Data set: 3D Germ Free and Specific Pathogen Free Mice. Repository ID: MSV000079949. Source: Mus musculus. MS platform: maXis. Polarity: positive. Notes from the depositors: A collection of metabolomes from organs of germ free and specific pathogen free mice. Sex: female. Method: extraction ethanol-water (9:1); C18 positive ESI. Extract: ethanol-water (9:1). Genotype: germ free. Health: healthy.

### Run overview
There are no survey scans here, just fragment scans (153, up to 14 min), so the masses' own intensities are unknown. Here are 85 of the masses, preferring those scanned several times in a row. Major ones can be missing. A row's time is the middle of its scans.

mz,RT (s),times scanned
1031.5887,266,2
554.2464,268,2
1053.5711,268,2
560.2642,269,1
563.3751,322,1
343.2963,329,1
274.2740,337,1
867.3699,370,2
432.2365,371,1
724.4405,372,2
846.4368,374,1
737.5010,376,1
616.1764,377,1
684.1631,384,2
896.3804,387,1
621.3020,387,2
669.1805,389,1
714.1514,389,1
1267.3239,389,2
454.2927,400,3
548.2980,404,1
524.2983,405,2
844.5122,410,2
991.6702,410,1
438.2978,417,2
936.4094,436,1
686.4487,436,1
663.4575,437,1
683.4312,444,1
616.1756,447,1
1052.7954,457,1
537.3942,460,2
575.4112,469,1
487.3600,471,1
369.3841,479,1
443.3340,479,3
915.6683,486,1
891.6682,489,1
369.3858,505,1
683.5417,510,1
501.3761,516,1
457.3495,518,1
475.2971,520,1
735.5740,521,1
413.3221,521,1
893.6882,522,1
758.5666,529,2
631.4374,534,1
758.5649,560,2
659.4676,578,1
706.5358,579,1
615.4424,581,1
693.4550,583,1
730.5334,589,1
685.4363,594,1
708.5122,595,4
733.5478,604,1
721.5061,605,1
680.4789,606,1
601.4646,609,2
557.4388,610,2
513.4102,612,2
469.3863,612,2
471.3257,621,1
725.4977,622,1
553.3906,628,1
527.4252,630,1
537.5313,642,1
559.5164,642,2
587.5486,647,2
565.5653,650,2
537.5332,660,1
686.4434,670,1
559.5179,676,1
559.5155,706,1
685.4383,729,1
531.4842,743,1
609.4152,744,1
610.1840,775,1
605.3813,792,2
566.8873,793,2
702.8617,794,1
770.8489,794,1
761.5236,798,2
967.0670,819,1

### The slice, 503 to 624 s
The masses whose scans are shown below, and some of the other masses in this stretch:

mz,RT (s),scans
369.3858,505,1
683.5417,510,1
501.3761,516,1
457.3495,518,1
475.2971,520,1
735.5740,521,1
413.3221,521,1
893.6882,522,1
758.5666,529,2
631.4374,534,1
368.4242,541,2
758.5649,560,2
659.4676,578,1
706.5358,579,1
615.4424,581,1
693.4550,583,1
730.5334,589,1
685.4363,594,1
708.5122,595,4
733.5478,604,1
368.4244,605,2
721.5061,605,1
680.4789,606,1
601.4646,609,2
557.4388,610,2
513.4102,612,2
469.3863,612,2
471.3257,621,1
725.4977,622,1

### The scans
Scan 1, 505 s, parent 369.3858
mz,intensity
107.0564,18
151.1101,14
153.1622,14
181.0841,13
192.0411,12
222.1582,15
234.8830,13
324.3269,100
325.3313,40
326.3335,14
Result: Ion formula C23H49N2O+; adduct and structure open. This scan alone may not settle the call.

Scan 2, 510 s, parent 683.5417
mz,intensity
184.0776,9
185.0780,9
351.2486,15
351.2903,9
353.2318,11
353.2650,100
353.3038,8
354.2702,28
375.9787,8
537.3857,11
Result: Ion formula C38H76NaO8+; adduct and structure open. This scan alone may not settle the call.
Annotated peaks: 353.2650 C19H38NaO4+ | 351.2903 C22H39O3+ | 351.2486 C19H36NaO4+ | 185.0780 C7H14NaO4+

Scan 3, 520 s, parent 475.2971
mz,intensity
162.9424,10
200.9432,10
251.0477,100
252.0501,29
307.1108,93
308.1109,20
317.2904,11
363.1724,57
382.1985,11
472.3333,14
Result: Likely formula C28H43O4P ([M+H]+, ion C28H44O4P+). Class: Organic phosphoric acids and derivatives.
Ranked candidates for C28H43O4P [M+H]+: CC(C)(C)CC(C)(C)c1ccc(OP(=O)(O)Oc2ccc(C(C)(C)CC(C)(C)C)cc2)cc1, p=0.34 | bis(4-tert-butylphenyl) 2-ethylhexyl phosphate, CCCCC(CC)COP(=O)(Oc1ccc(C(C)(C)C)cc1)Oc1ccc(C(C)(C)C)cc1, p=0.09 | bis(4-octylphenyl) hydrogen phosphate, CCCCCCCCc1ccc(OP(=O)(O)Oc2ccc(CCCCCCCC)cc2)cc1, p=0.08 | bis(2,4-ditert-butylphenyl) hydrogen phosphate, CC(C)(C)c1ccc(OP(=O)(O)Oc2ccc(C(C)(C)C)cc2C(C)(C)C)c(C(C)(C)C)c1, p=0.07 | other, p=0.42
Annotated peaks: 363.1724 C20H28O4P+ | 307.1108 C16H20O4P+

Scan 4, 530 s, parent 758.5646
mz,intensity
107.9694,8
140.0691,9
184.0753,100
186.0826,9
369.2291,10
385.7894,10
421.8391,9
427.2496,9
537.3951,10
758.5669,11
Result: Ion formula probably C42H81NO8P+.
Annotated peaks: 758.5669 precursor | 184.0753 C12H10NO+

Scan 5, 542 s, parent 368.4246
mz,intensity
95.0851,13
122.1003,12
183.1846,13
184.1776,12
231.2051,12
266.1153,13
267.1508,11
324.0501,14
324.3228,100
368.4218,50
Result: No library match. No confident formula. Low-mass fragments fit 95.0851 C7H11+.

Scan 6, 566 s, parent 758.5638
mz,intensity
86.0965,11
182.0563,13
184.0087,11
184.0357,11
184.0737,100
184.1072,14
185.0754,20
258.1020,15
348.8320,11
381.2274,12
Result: A weak lead: PC 34:2, C42H80NO8P, [M+H]+. This scan alone may not settle the call.
Annotated peaks: 258.1020 C12H19O4P+• | 184.0737 C5H15NO4P+ | 184.0357 C8H8O5+• | 182.0563 C9H10O4+• | 86.0965 C5H12N+

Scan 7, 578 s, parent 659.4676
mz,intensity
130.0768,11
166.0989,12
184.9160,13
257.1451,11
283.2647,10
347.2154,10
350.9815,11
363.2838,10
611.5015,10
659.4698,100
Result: Ion formula probably C34H68NaO10+. Another ion of the same compound would help confirm this.

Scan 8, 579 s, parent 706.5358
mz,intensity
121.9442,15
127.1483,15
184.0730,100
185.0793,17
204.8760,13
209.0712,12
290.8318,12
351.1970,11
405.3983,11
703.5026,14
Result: Level 3: PC 30:0 | C38H76NO8P | [M+H]+.
Annotated peaks: 184.0730 C5H15NO4P+ | 127.1483 C9H19+

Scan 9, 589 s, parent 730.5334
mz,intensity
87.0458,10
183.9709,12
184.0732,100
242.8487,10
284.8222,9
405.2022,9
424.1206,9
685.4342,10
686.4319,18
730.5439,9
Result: Likely formula C40H76NO8P ([M+H]+, ion C40H77NO8P+). Class: Glycerophospholipids.
Annotated peaks: 730.5439 precursor | 405.2022 C19H34O7P+ | 184.0732 C5H15NO4P+

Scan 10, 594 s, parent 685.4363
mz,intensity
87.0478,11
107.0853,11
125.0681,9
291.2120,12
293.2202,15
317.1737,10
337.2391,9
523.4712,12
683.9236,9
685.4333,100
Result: Ion formula C42H63NaO4P+; adduct and structure open. Another ion of the same compound would help confirm this.

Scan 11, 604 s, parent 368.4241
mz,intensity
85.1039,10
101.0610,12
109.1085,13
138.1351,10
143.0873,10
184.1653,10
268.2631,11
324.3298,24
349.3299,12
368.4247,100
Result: Ion formula probably C25H54N+.

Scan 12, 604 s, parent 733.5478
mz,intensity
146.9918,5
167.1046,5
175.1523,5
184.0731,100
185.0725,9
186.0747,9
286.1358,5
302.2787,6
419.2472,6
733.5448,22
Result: Likely formula C39H74NO8P ([M+NH4]+, ion C39H78N2O8P+). Class: Glycerophospholipids.
Annotated peaks: 733.5448 precursor | 184.0731 C5H15NO4P+

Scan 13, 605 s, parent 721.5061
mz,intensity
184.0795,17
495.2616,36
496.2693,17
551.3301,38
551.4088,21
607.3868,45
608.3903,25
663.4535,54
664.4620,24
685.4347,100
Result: Ion formula probably C44H70N2O4P+. Another ion of the same compound would help confirm this.

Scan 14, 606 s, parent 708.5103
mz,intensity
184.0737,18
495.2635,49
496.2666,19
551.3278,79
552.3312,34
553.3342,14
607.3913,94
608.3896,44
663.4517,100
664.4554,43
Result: Ion formula probably C49H67NNaO+. This scan alone may not settle the call.
Annotated peaks: 663.4517 C47H60NaO+ (loss of C2H7N) | 608.3896 C42H51NNaO+ | 607.3913 C43H52NaO+ | 551.3278 C39H44NaO+ | 495.2635 C35H36NaO+

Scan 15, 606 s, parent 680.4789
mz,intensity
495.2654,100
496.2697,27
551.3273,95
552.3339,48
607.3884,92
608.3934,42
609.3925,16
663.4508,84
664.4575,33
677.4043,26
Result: Likely Tris(2,4-di-tert-butylphenyl)phosphate, CC(C)(C)c1ccc(OP(=O)(Oc2ccc(C(C)(C)C)cc2C(C)(C)C)Oc2ccc(C(C)(C)C)cc2C(C)(C)C)c(C(C)(C)C)c1 (C42H63O4P, [M+NH4]+). Class: Organic phosphoric acids and derivatives.
Ranked candidates for C42H63O4P [M+NH4]+: Tris(2,4-di-tert-butylphenyl)phosphate, CC(C)(C)c1ccc(OP(=O)(Oc2ccc(C(C)(C)C)cc2C(C)(C)C)Oc2ccc(C(C)(C)C)cc2C(C)(C)C)c(C(C)(C)C)c1, p=0.79 | other, p=0.21
Annotated peaks: 664.4575 C42H65O4P+• | 663.4508 C42H64O4P+ (loss of NH3) | 607.3884 C38H56O4P+ (loss of C4H11N) | 552.3339 C34H49O4P+• | 551.3273 C34H48O4P+ | 495.2654 C30H40O4P+

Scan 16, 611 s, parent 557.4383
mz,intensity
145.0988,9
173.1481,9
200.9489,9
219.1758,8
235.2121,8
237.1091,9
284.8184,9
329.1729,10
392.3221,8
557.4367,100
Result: Ion formula probably C30H62NaO7+. Another ion of the same compound would help confirm this.

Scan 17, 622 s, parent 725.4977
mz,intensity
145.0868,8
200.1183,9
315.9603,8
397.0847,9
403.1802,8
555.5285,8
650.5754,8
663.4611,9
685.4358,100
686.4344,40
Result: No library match. No confident formula. Low-mass fragments fit 145.0868 C7H13O3+.

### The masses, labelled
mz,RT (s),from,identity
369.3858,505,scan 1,probably C23H49N2O+
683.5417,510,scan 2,probably C38H76NaO8+
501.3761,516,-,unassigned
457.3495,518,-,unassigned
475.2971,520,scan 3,probably C28H43O4P [M+H]+
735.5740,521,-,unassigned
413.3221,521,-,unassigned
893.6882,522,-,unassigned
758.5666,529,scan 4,tentatively C42H81NO8P+
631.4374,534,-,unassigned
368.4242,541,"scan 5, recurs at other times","unassigned (perhaps background, or a peak's tail)"
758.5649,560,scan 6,"tentatively PC 34:2, C42H80NO8P [M+H]+"
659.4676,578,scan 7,tentatively C34H68NaO10+
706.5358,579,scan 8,"PC 30:0, C38H76NO8P [M+H]+"
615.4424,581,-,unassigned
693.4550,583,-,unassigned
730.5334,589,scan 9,probably C40H76NO8P [M+H]+
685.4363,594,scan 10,probably C42H63NaO4P+
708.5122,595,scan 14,tentatively C49H67NNaO+
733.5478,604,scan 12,probably C39H74NO8P [M+NH4]+
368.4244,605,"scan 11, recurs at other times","tentatively C25H54N+ (perhaps background, or a peak's tail)"
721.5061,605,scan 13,tentatively C44H70N2O4P+
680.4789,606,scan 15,"likely Tris(2,4-di-tert-butylphenyl)phosphate, C42H63O4P [M+NH4]+, usually a lab contaminant"
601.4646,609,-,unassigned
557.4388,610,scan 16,tentatively C30H62NaO7+
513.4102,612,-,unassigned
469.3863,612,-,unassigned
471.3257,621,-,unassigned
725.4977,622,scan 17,unassigned